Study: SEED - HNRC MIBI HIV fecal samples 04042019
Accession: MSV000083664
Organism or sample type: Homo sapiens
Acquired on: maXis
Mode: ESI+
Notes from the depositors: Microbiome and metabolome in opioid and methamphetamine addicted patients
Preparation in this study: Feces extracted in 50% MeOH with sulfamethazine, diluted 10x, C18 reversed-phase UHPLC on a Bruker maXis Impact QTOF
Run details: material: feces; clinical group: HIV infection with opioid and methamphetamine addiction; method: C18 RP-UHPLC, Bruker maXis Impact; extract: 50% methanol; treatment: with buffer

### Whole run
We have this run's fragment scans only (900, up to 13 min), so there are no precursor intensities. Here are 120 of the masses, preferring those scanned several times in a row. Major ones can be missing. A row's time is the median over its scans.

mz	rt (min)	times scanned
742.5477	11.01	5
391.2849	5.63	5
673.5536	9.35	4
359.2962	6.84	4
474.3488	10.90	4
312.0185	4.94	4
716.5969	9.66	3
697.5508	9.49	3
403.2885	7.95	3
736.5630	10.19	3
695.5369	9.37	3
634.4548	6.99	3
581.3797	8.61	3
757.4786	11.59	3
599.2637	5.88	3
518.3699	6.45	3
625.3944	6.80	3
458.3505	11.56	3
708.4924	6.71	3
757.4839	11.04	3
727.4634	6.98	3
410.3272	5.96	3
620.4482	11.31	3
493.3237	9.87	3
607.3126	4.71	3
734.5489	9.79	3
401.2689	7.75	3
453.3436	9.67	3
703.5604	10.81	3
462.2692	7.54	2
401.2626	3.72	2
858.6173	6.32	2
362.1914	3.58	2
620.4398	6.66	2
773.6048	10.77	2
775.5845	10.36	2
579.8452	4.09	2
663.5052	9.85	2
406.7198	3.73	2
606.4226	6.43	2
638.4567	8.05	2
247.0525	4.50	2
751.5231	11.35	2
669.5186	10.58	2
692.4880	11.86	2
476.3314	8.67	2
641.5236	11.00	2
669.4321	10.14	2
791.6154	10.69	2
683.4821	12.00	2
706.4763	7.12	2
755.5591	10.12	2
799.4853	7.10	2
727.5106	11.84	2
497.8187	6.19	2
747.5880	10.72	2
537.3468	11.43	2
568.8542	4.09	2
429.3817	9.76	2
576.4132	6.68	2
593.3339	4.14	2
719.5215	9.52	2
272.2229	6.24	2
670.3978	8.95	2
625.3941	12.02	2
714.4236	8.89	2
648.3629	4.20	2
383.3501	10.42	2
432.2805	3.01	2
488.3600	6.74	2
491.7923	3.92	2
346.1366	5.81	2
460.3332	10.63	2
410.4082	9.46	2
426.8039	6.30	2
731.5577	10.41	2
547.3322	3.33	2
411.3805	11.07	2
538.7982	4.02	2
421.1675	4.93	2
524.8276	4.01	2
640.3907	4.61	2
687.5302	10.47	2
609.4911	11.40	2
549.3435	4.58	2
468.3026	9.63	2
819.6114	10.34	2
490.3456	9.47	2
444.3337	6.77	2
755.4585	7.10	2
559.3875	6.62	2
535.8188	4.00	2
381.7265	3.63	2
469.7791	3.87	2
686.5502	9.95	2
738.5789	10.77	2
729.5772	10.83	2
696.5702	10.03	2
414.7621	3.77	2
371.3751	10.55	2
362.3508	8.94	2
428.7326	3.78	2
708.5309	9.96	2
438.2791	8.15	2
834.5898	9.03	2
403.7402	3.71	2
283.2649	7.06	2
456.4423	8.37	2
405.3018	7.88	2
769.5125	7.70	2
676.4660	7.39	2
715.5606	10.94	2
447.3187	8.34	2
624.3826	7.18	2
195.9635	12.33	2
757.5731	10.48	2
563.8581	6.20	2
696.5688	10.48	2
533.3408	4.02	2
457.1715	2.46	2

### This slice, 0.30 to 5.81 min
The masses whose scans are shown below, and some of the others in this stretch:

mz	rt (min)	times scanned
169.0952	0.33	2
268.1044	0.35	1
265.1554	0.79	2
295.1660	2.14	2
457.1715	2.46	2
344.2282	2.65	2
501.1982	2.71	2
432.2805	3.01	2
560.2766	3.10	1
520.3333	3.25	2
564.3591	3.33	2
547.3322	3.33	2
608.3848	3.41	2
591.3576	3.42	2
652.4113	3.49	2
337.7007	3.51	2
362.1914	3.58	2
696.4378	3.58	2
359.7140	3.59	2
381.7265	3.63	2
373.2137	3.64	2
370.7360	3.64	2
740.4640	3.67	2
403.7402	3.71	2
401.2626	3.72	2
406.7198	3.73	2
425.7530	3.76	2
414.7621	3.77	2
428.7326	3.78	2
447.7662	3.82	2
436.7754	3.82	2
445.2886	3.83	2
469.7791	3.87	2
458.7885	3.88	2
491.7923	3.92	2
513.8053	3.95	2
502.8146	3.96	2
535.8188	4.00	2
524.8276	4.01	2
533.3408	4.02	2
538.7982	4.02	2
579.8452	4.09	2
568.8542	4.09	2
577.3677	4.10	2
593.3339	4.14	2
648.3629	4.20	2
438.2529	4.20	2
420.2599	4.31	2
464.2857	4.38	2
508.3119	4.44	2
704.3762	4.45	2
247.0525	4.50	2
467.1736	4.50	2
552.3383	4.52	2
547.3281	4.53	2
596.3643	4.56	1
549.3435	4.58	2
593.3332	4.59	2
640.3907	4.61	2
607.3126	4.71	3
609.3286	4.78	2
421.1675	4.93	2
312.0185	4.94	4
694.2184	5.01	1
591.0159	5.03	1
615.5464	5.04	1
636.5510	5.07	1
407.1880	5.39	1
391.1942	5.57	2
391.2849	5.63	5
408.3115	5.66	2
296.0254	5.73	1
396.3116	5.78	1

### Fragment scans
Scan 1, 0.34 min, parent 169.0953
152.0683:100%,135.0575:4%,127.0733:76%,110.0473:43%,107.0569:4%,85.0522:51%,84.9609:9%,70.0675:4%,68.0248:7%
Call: Composition C4H9N8+; not identified further. Estimated probability 0.98.

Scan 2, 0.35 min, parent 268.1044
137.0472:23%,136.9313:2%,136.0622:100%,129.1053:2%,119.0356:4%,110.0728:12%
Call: [M+H]+ of C10H13N5O4: Adenosine, Nc1ncnc2c1ncn2C1OC(CO)C(O)C1O. Estimated probability 0.90. Likely class: Purine nucleosides.
Structure candidates for C10H13N5O4 [M+H]+, most likely first: Adenosine, Nc1ncnc2c1ncn2C1OC(CO)C(O)C1O: 0.90 | other: 0.10
Fragment ions: m/z 137.0472 C5H5N4O+ | m/z 136.0622 C5H6N5+ protonated adenine

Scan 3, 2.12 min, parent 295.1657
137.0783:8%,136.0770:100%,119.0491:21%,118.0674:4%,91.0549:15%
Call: H-Tyr-Leu-OH, CC(C)CC(NC(=O)C(N)Cc1ccc(O)cc1)C(=O)O or a close isomer (C15H22N2O4, [M+H]+). Estimated probability 0.95. Likely class: Carboxylic acids and derivatives.
Structure candidates for C15H22N2O4 [M+H]+, most likely first: H-Tyr-Leu-OH, CC(C)CC(NC(=O)C(N)Cc1ccc(O)cc1)C(=O)O: 0.41 | H-Tyr-Ile-OH, CCC(C)C(NC(=O)C(N)Cc1ccc(O)cc1)C(=O)O: 0.09 | other: 0.50
Fragment ions: m/z 136.0770 C8H10NO+ | m/z 119.0491 C8H7O+ | m/z 91.0549 C7H7+

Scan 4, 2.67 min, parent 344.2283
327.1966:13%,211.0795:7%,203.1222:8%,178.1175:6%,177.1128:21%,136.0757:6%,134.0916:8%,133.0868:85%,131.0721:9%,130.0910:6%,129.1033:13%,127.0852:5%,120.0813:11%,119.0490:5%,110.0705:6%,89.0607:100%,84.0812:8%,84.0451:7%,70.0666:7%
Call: [M+NH4]+ of C14H30O8: heptaethylene glycol, OCCOCCOCCOCCOCCOCCOCCO. Estimated probability 0.91. Likely class: Organooxygen compounds.
Structure candidates for C14H30O8 [M+NH4]+, most likely first: heptaethylene glycol, OCCOCCOCCOCCOCCOCCOCCO: 0.91 | other: 0.09
Fragment ions: m/z 177.1128 C8H17O4+ from *CCOCCOCCOCCO | m/z 133.0868 C6H13O3+ from *CCOCCOCCO | m/z 119.0490 C8H7O+ | m/z 89.0607 C4H9O2+ from *CCOCCO

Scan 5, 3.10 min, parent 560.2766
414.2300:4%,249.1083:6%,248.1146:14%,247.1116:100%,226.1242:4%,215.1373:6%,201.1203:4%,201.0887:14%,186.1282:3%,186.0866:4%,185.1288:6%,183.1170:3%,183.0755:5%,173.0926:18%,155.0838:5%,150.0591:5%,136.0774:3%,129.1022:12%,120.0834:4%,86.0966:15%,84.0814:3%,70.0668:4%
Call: C24H42N5O8S+; most likely C24H41N5O8S as [M+H]+. No structure assigned. Estimated probability 0.91. Likely class: Polypeptides.
Structure candidates for C24H41N5O8S [M+H]+, most likely first: CCC(C)C(NC(=O)C(C)NC(=O)C(N)CCC(=O)O)C(=O)N1CCCC1C(=O)NC(CCSC)C(=O)O: 0.18 | CSCCC(NC(=O)C1CCCN1C(=O)C(CC(C)C)NC(=O)C(CCC(=O)O)NC(=O)C(C)N)C(=O)O (in silico): 0.05 | CCC(C)C(NC(=O)C(CCC(=O)O)NC(=O)C(C)N)C(=O)N1CCCC1C(=O)NC(CCSC)C(=O)O (in silico): 0.03 | other: 0.74
Fragment ions: m/z 249.1083 C9H17N2O6+ | m/z 201.0887 C8H13N2O4+ | m/z 185.1288 C9H17N2O2+ | m/z 173.0926 C7H13N2O3+ | m/z 150.0591 C5H12NO2S+ | m/z 129.1022 C6H13N2O+ | m/z 86.0966 C5H12N+

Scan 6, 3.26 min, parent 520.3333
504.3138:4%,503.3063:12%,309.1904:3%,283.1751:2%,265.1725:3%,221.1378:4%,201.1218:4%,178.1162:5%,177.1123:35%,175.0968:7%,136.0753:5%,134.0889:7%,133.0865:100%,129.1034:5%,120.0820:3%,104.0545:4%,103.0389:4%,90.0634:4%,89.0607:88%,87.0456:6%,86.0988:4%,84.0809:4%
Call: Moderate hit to undecaethylene glycol, OCCOCCOCCOCCOCCOCCOCCOCCOCCOCCOCCO; C22H46O12 as [M+NH4]+. The formula is firmer than the structure. Compound class: Organooxygen compounds.
Fragment ions: m/z 503.3063 C22H47O12+ | m/z 177.1123 C8H17O4+ | m/z 175.0968 C8H15O4+ | m/z 133.0865 C6H13O3+ | m/z 89.0607 C4H9O2+

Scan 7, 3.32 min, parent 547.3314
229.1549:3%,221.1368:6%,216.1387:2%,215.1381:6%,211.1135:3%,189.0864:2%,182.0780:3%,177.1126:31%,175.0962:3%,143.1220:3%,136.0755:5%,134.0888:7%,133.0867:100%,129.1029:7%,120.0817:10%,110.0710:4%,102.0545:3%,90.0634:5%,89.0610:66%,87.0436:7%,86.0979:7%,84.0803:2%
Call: [M+H]+ of C24H50O13, probably dodecaethylene glycol, OCCOCCOCCOCCOCCOCCOCCOCCOCCOCCOCCOCCO. Estimated probability 0.89. Likely class: Organooxygen compounds.
Structure candidates for C24H50O13 [M+H]+, most likely first: dodecaethylene glycol, OCCOCCOCCOCCOCCOCCOCCOCCOCCOCCOCCOCCO: 0.89 | other: 0.11
Fragment ions: m/z 177.1126 C8H17O4+ from *CCOCCOCCOCCO | m/z 133.0867 C6H13O3+ from *CCOCCOCCO | m/z 89.0610 C4H9O2+ from *CCOCCO | m/z 87.0436 C4H7O2+

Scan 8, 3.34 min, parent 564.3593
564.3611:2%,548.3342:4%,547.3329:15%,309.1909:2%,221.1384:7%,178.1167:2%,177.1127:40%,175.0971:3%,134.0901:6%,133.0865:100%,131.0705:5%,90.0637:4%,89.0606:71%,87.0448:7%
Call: Comes out with scan 7, and the two masses fit one molecule, C24H50O13, as [M+H]+ there and [M+NH4]+ here. dodecaethylene glycol, C24H50O13, [M+NH4]+, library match (level 2). SMILES OCCOCCOCCOCCOCCOCCOCCOCCOCCOCCOCCOCCO. (Organooxygen compounds).
Fragment ions: m/z 564.3611 C24H54NO13+ precursor | m/z 547.3329 C24H51O13+ | m/z 309.1909 C14H29O7+ from *CCOCCOCCOCCOCCOCCOCCO | m/z 221.1384 C10H21O5+ from *CCOCCOCCOCCOCCO | m/z 177.1127 C8H17O4+ from *CCOCCOCCOCCO | m/z 175.0971 C8H15O4+ | m/z 133.0865 C6H13O3+ from *CCOCCOCCO | m/z 131.0705 C6H11O3+ | m/z 89.0606 C4H9O2+ from *CCOCCO | m/z 87.0448 C4H7O2+

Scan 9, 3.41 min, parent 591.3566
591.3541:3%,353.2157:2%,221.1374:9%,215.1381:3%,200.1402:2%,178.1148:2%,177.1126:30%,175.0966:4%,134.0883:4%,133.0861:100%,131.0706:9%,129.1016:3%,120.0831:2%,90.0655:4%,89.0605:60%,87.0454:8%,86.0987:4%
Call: HO-PEG13-OH, C26H54O14, [M+H]+, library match (level 2). SMILES OCCOCCOCCOCCOCCOCCOCCOCCOCCOCCOCCOCCOCCO.
Fragment ions: m/z 591.3541 C26H55O14+ precursor | m/z 177.1126 C8H17O4+ from *CCOCCOCCOCCO | m/z 175.0966 C8H15O4+ | m/z 133.0861 C6H13O3+ from *CCOCCOCCO | m/z 131.0706 C6H11O3+ | m/z 89.0605 C4H9O2+ from *CCOCCO

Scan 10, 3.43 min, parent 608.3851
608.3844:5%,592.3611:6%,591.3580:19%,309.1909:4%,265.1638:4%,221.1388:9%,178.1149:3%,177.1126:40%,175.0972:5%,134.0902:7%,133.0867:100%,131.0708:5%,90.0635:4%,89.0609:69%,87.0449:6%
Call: Comes out with scan 9, and the two masses fit one molecule, C26H54O14, as [M+H]+ there and [M+NH4]+ here. [M+NH4]+ of HO-PEG13-OH (C26H54O14); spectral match. OCCOCCOCCOCCOCCOCCOCCOCCOCCOCCOCCOCCOCCO.
Fragment ions: m/z 608.3844 C26H58NO14+ precursor | m/z 309.1909 C14H29O7+ from *CCOCCOCCOCCOCCOCCOCCO | m/z 221.1388 C10H21O5+ from *CCOCCOCCOCCOCCO | m/z 177.1126 C8H17O4+ from *CCOCCOCCOCCO | m/z 133.0867 C6H13O3+ from *CCOCCOCCO | m/z 89.0609 C4H9O2+ from *CCOCCO | m/z 87.0449 C4H7O2+

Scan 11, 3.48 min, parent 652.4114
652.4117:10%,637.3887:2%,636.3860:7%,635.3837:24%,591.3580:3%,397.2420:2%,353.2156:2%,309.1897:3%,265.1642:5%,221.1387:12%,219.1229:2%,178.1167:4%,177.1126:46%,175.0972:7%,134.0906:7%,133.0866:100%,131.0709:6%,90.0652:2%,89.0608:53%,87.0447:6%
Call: [M+NH4]+ of C28H58O15. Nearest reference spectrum HO-PEG14-OH, C(CO)OCCOCCOCCOCCOCCOCCOCCOCCOCCOCCOCCOCCOCCO; the fit is partial, so an isomer is as likely.
Fragment ions: m/z 652.4117 C28H62NO15+ precursor | m/z 221.1387 C10H21O5+ | m/z 177.1126 C8H17O4+ | m/z 175.0972 C8H15O4+ | m/z 133.0866 C6H13O3+ | m/z 131.0709 C6H11O3+ | m/z 89.0608 C4H9O2+ | m/z 87.0447 C4H7O2+

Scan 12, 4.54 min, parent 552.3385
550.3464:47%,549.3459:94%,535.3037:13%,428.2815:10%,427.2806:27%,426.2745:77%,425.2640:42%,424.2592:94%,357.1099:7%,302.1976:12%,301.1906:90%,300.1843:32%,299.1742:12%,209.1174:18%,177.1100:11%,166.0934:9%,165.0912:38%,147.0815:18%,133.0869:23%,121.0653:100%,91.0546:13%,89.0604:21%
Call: Composition C26H50NO11+; not identified further. Estimated probability 0.96.
Fragment ions: m/z 302.1976 C15H28NO5+ | m/z 299.1742 C15H25NO5+• | m/z 209.1174 C12H17O3+ | m/z 165.0912 C10H13O2+ | m/z 147.0815 C10H11O+ | m/z 133.0869 C6H13O3+ | m/z 121.0653 C8H9O+ | m/z 91.0546 C7H7+ | m/z 89.0604 C4H9O2+

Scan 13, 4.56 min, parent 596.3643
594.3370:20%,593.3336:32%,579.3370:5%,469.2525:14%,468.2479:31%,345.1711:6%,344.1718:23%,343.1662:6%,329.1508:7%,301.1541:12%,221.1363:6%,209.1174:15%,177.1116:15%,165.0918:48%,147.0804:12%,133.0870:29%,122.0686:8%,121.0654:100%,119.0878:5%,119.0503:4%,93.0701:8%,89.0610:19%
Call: Composition C28H54NO12+; not identified further. Estimated probability 0.99. Likely class: Phenol ethers.
Fragment ions: m/z 579.3370 C28H51O12+ | m/z 468.2479 C20H38NO11+ | m/z 301.1541 C14H23NO6+• | m/z 209.1174 C12H17O3+ | m/z 165.0918 C10H13O2+ | m/z 147.0804 C10H11O+ | m/z 133.0870 C6H13O3+ | m/z 121.0654 C8H9O+ | m/z 119.0503 C8H7O+ | m/z 93.0701 C7H9+ | m/z 89.0610 C4H9O2+

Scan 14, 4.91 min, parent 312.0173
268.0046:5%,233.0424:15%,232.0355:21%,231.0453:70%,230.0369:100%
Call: 5-Hydroxy Diclofenac, O=C(O)Cc1cc(O)ccc1Nc1c(Cl)cccc1Cl or a close isomer (C14H11Cl2NO3, [M+H]+). Estimated probability 0.92. Likely class: Benzene and substituted derivatives.
Fragment ions: m/z 231.0453 C13H10ClNO+• | m/z 230.0369 C13H9ClNO+

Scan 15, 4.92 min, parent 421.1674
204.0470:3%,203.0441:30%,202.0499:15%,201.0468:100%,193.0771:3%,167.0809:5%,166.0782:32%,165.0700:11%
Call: C25H26ClN2O2+; most likely C25H25ClN2O2 as [M+H]+. No structure assigned. Estimated probability 0.99. Likely class: Benzene and substituted derivatives.
Structure candidates for C25H25ClN2O2 [M+H]+, most likely first: O=C(O)c1ccc(CN2CCN(C(c3ccccc3)c3ccc(Cl)cc3)CC2)cc1: 0.13 | Clc1ccc(C(c2ccccc2)N2CCN(Cc3ccc4c(c3)OCO4)CC2)cc1 (in silico): 0.05 | other: 0.82
Fragment ions: m/z 201.0468 C13H10Cl+ | m/z 166.0782 C13H10+• | m/z 165.0700 C13H9+

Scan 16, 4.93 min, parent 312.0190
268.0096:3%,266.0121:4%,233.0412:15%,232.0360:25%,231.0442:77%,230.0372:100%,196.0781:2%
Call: 5-Hydroxy Diclofenac, O=C(O)Cc1cc(O)ccc1Nc1c(Cl)cccc1Cl or a close isomer (C14H11Cl2NO3, [M+H]+). Estimated probability 0.92. Likely class: Benzene and substituted derivatives.
Fragment ions: m/z 231.0442 C13H10ClNO+• | m/z 230.0372 C13H9ClNO+

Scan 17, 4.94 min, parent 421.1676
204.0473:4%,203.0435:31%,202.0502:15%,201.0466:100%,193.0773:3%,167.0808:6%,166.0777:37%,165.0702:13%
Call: C25H26ClN2O2+; most likely C25H25ClN2O2 as [M+H]+. No structure assigned. Estimated probability 0.99. Likely class: Benzene and substituted derivatives.
Structure candidates for C25H25ClN2O2 [M+H]+, most likely first: O=C(O)c1ccc(CN2CCN(C(c3ccccc3)c3ccc(Cl)cc3)CC2)cc1: 0.13 | Clc1ccc(C(c2ccccc2)N2CCN(Cc3ccc4c(c3)OCO4)CC2)cc1 (in silico): 0.05 | other: 0.82
Fragment ions: m/z 166.0777 C13H10+• | m/z 165.0702 C13H9+

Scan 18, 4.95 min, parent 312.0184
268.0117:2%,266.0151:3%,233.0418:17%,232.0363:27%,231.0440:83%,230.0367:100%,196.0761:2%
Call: 5-Hydroxy Diclofenac, O=C(O)Cc1cc(O)ccc1Nc1c(Cl)cccc1Cl or a close isomer (C14H11Cl2NO3, [M+H]+). Estimated probability 0.92. Likely class: Benzene and substituted derivatives.
Fragment ions: m/z 231.0440 C13H10ClNO+• | m/z 230.0367 C13H9ClNO+

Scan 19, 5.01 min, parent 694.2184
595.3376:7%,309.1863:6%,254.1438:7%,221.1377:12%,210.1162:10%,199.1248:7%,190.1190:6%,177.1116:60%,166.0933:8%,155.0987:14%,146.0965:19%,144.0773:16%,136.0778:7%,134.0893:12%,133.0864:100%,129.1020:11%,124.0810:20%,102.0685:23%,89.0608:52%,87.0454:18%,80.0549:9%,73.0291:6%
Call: Fragments with one fitting formula: 146.0965 C10H12N+, 89.0608 C4H9O2+, 73.0291 C3H5O2+. Commonly read as 89.0608 (polyethylene glycol unit), though other structures fit. Formula: undetermined. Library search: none.

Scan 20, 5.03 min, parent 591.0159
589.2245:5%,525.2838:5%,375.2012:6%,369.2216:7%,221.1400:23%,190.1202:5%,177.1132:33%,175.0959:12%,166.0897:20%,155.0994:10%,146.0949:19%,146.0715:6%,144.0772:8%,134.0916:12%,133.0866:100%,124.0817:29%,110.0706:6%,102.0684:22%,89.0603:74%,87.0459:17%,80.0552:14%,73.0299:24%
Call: Fragments with one fitting formula: 146.0715 C8H8N3+, 133.0866 C6H13O3+, 89.0603 C4H9O2+. Commonly read as 133.0866 (polyethylene glycol unit), 89.0603 (polyethylene glycol unit), though other structures fit. Formula: undetermined. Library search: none.

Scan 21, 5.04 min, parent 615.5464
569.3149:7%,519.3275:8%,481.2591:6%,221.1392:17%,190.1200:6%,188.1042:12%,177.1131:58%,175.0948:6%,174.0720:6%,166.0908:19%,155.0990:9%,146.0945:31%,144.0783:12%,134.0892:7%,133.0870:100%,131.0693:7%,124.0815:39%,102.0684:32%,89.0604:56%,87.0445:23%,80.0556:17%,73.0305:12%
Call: Fragments with one fitting formula: 133.0870 C6H13O3+, 89.0604 C4H9O2+, 87.0445 C4H7O2+. Commonly read as 133.0870 (polyethylene glycol unit), 89.0604 (polyethylene glycol unit), though other structures fit. Formula: undetermined. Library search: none.

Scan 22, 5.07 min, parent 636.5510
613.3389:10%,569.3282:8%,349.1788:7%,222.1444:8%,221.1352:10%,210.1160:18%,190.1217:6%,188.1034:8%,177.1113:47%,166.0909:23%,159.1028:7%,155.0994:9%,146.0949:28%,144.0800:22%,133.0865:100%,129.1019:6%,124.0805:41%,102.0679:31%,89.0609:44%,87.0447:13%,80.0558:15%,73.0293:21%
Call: Fragments with one fitting formula: 159.1028 C8H15O3+, 133.0865 C6H13O3+, 89.0609 C4H9O2+, 87.0447 C4H7O2+, 73.0293 C3H5O2+. Commonly read as 133.0865 (polyethylene glycol unit), 89.0609 (polyethylene glycol unit), though other structures fit. Formula: undetermined. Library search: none.

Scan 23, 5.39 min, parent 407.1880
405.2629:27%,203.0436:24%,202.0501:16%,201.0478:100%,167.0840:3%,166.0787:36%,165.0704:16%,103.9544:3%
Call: C25H28ClN2O+; most likely C25H27ClN2O as [M+H]+. No structure assigned. Estimated probability 0.96. Likely class: Benzene and substituted derivatives.
Structure candidates for C25H27ClN2O [M+H]+, most likely first: Cc1cccc(C[N+]2([O-])CCN(C(c3ccccc3)c3ccc(Cl)cc3)CC2)c1: 0.08 | COc1cccc(CN2CCN(C(c3ccccc3)c3ccc(Cl)cc3)CC2)c1 (in silico): 0.04 | Clc1ccc(C(c2ccccc2)N2CCN(CCOc3ccccc3)CC2)cc1 (in silico): 0.03 | other: 0.85
Fragment ions: m/z 201.0478 C13H10Cl+ | m/z 166.0787 C13H10+• | m/z 165.0704 C13H9+

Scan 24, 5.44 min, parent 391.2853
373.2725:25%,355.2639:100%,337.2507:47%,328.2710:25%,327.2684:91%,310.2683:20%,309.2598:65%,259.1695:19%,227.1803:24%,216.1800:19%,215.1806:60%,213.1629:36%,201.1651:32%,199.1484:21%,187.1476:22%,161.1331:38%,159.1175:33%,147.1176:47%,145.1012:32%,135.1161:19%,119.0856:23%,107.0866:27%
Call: C24H38O4, seen as [M+H]+. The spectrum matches 12-Ketolithocholic acid, CC(CCC(=O)O)C1CCC2C3CCC4CC(O)CCC4(C)C3CC(=O)C12C (MSI level 2). Belongs to Lipids and lipid-like molecules > Steroids and steroid derivatives.
Fragment ions: m/z 355.2639 C24H35O2+ | m/z 327.2684 C23H35O+ | m/z 309.2598 C23H33+ | m/z 259.1695 C17H23O2+ | m/z 227.1803 C17H23+ | m/z 215.1806 C16H23+ | m/z 201.1651 C15H21+ | m/z 199.1484 C15H19+ | m/z 161.1331 C12H17+ | m/z 159.1175 C12H15+ | m/z 147.1176 C11H15+ | m/z 145.1012 C11H13+ | m/z 119.0856 C9H11+ | m/z 107.0866 C8H11+

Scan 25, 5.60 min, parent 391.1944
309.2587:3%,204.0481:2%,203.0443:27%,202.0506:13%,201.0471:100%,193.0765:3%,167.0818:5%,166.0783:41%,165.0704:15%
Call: [M+H]+ of C25H27ClN2, probably Meclizine, Cc1cccc(CN2CCN(C(c3ccccc3)c3ccc(Cl)cc3)CC2)c1. Estimated probability 0.89. Likely class: Benzene and substituted derivatives.
Structure candidates for C25H27ClN2 [M+H]+, most likely first: Meclizine, Cc1cccc(CN2CCN(C(c3ccccc3)c3ccc(Cl)cc3)CC2)c1: 0.89 | Cc1ccccc1CN1CCN(C(c2ccccc2)c2ccc(Cl)cc2)CC1: 0.03 | other: 0.08
Fragment ions: m/z 201.0471 C13H10Cl+ from *C(c1ccccc1)c1ccc(Cl)cc1 | m/z 166.0783 C13H10+• | m/z 165.0704 C13H9+

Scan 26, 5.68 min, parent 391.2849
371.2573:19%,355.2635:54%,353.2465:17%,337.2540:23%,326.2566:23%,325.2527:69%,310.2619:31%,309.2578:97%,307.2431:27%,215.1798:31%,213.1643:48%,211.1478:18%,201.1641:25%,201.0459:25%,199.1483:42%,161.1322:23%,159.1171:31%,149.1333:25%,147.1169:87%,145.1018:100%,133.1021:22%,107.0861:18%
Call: Level 3: C24H38O4 | [M+H]+ | 12-Ketolithocholic acid or isomer | CC(CCC(=O)O)C1CCC2C3CCC4CC(O)CCC4(C)C3CC(=O)C12C. Class: Steroids and steroid derivatives.
Fragment ions: m/z 355.2635 C24H35O2+ | m/z 337.2540 C24H33O+ | m/z 309.2578 C23H33+ | m/z 215.1798 C16H23+ | m/z 213.1643 C16H21+ | m/z 201.1641 C15H21+ | m/z 199.1483 C15H19+ | m/z 161.1322 C12H17+ | m/z 159.1171 C12H15+ | m/z 149.1333 C11H17+ | m/z 147.1169 C11H15+ | m/z 145.1018 C11H13+ | m/z 133.1021 C10H13+ | m/z 107.0861 C8H11+

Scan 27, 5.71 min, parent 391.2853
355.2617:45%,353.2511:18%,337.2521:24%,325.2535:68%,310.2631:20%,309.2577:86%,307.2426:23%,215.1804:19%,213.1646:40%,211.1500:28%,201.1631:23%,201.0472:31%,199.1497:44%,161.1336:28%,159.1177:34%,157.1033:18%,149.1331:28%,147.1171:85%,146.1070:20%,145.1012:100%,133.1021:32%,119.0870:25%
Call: [M+H]+ of C24H38O4. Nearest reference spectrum 12-Ketolithocholic acid, C1(O)CCC2(C)C(CCC3C2CC(=O)C2(C)C(C(C)CCC(=O)O)CCC32)C1; the fit is partial, so an isomer is as likely. (Lipids and lipid-like molecules > Steroids and steroid derivatives).
Fragment ions: m/z 337.2521 C24H33O+ | m/z 309.2577 C23H33+ | m/z 215.1804 C16H23+ | m/z 213.1646 C16H21+ | m/z 211.1500 C16H19+ | m/z 199.1497 C15H19+ | m/z 161.1336 C12H17+ | m/z 159.1177 C12H15+ | m/z 149.1331 C11H17+ | m/z 147.1171 C11H15+ | m/z 145.1012 C11H13+ | m/z 133.1021 C10H13+

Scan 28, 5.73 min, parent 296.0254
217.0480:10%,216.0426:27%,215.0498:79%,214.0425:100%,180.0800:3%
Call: [M+H]+ of C14H11Cl2NO2, probably Diclofenac, O=C(O)Cc1ccccc1Nc1c(Cl)cccc1Cl. Estimated probability 0.89. Likely class: Benzene and substituted derivatives.
Structure candidates for C14H11Cl2NO2 [M+H]+, most likely first: Diclofenac, O=C(O)Cc1ccccc1Nc1c(Cl)cccc1Cl: 0.89 | 2-[3-amino-2-(2,6-dichlorophenyl)phenyl]acetic acid, Nc1cccc(CC(=O)O)c1-c1c(Cl)cccc1Cl: 0.05 | other: 0.06
Fragment ions: m/z 215.0498 C13H10ClN+• | m/z 214.0425 C13H9ClN+

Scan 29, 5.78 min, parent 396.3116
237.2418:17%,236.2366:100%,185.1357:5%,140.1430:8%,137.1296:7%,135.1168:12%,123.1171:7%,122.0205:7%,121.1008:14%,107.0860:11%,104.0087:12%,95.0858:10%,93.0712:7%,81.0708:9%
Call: Fragments with one fitting formula: 140.1430 C9H18N+, 135.1168 C10H15+, 123.1171 C9H15+, 121.1008 C9H13+, 107.0860 C8H11+, 95.0858 C7H11+, 93.0712 C7H9+, 81.0708 C6H9+. Formula: undetermined. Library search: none.

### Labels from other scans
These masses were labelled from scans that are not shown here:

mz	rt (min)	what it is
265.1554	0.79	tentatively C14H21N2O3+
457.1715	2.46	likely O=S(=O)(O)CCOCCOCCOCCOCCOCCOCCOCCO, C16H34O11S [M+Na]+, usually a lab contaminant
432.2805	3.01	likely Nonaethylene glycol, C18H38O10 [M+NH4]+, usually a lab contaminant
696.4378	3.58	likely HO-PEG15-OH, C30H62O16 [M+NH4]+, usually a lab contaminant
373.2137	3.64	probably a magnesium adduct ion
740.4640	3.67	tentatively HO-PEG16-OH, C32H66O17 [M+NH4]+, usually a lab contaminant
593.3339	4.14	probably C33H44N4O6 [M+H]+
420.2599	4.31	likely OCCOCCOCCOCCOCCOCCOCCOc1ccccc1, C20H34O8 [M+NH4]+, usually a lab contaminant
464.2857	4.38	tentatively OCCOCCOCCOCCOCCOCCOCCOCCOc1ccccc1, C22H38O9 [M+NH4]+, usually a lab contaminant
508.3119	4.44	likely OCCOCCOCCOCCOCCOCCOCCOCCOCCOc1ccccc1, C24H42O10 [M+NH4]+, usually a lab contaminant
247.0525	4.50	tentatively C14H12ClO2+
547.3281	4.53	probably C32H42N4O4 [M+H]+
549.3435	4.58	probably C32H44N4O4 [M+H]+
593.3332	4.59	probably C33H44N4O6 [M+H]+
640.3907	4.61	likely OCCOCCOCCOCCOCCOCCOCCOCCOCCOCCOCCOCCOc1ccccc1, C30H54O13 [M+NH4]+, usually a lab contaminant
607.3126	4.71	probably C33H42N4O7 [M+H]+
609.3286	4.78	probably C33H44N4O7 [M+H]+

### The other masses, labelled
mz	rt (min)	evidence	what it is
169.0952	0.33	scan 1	C4H9N8+
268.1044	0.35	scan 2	Adenosine, C10H13N5O4 [M+H]+
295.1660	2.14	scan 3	H-Tyr-Leu-OH or an isomer, C15H22N2O4 [M+H]+
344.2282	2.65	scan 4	heptaethylene glycol, C14H30O8 [M+NH4]+, usually a lab contaminant
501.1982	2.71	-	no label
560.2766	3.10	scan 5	probably C24H41N5O8S [M+H]+
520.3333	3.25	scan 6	tentatively undecaethylene glycol or an isomer, C22H46O12 [M+NH4]+, usually a lab contaminant
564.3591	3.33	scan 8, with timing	probably [M+NH4]+ of the molecule that gives 547.3322 (likely dodecaethylene glycol), usually a lab contaminant
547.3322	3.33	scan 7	likely dodecaethylene glycol, C24H50O13 [M+H]+, usually a lab contaminant
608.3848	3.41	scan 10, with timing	probably [M+NH4]+ of the molecule that gives 591.3576 (putatively HO-PEG13-OH), usually a lab contaminant
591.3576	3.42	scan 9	putatively HO-PEG13-OH, C26H54O14 [M+H]+, usually a lab contaminant
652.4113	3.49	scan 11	tentatively HO-PEG14-OH or an isomer, C28H58O15 [M+NH4]+, usually a lab contaminant
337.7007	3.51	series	likely a PEG-type polymer or detergent, one of a series 44.026 Da apart in neutral mass
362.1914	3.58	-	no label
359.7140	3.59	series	likely a PEG-type polymer or detergent, one of a series 44.026 Da apart in neutral mass
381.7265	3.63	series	likely a PEG-type polymer or detergent, one of a series 44.026 Da apart in neutral mass
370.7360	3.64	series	likely a PEG-type polymer or detergent, one of a series 44.026 Da apart in neutral mass
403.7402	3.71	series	likely a PEG-type polymer or detergent, one of a series 44.026 Da apart in neutral mass
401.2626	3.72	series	likely a PEG-type polymer or detergent, one of a series 44.026 Da apart in neutral mass
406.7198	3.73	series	likely a PEG-type polymer or detergent, one of a series 44.026 Da apart in neutral mass
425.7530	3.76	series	likely a PEG-type polymer or detergent, one of a series 44.026 Da apart in neutral mass
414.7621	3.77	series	likely a PEG-type polymer or detergent, one of a series 44.026 Da apart in neutral mass
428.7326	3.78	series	likely a PEG-type polymer or detergent, one of a series 44.026 Da apart in neutral mass
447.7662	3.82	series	likely a PEG-type polymer or detergent, one of a series 44.026 Da apart in neutral mass
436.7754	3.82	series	likely a PEG-type polymer or detergent, one of a series 44.026 Da apart in neutral mass
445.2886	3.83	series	likely a PEG-type polymer or detergent, one of a series 44.026 Da apart in neutral mass
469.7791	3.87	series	likely a PEG-type polymer or detergent, one of a series 44.026 Da apart in neutral mass
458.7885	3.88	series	likely a PEG-type polymer or detergent, one of a series 44.026 Da apart in neutral mass
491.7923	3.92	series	likely a PEG-type polymer or detergent, one of a series 44.026 Da apart in neutral mass
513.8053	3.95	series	likely a PEG-type polymer or detergent, one of a series 44.026 Da apart in neutral mass
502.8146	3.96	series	likely a PEG-type polymer or detergent, one of a series 44.026 Da apart in neutral mass
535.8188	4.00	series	likely a PEG-type polymer or detergent, one of a series 44.026 Da apart in neutral mass
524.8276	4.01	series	likely a PEG-type polymer or detergent, one of a series 44.026 Da apart in neutral mass
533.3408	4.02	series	likely a PEG-type polymer or detergent, one of a series 44.026 Da apart in neutral mass
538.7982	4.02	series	likely a PEG-type polymer or detergent, one of a series 44.026 Da apart in neutral mass
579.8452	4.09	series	likely a PEG-type polymer or detergent, one of a series 44.026 Da apart in neutral mass
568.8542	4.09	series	likely a PEG-type polymer or detergent, one of a series 44.026 Da apart in neutral mass
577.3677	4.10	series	likely a PEG-type polymer or detergent, one of a series 44.026 Da apart in neutral mass
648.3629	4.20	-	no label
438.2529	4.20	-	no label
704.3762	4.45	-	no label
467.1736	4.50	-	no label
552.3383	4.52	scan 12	C26H50NO11+, in a PEG-type series, so probably a contaminant
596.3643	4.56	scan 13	C28H54NO12+, in a PEG-type series, so probably a contaminant
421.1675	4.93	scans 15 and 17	probably C25H25ClN2O2 [M+H]+
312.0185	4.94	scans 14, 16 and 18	5-Hydroxy Diclofenac or an isomer, C14H11Cl2NO3 [M+H]+
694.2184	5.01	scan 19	no label
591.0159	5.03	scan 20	no label
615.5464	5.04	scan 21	no label
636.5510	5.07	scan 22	no label
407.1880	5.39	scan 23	probably C25H27ClN2O [M+H]+
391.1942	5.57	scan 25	likely Meclizine, C25H27ClN2 [M+H]+
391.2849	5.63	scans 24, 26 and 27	putatively 12-Ketolithocholic acid, C24H38O4 [M+H]+
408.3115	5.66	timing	probably [M+NH4]+ of the molecule that gives 391.2849 (putatively 12-Ketolithocholic acid)
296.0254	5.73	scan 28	likely Diclofenac, C14H11Cl2NO2 [M+H]+
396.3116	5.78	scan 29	no label

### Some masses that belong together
- At 3.33 min, 2 masses probably come from one molecule, likely dodecaethylene glycol (C24H50O13), usually a lab contaminant: 547.3322 [M+H]+ and 564.3591 [M+NH4]+.
- At 3.42 min, 2 masses probably come from one molecule, putatively HO-PEG13-OH (C26H54O14), usually a lab contaminant: 591.3576 [M+H]+ and 608.3848 [M+NH4]+.
- At 5.63 min, 2 masses probably come from one molecule, putatively 12-Ketolithocholic acid (C24H38O4): 391.2849 [M+H]+ and 408.3115 [M+NH4]+.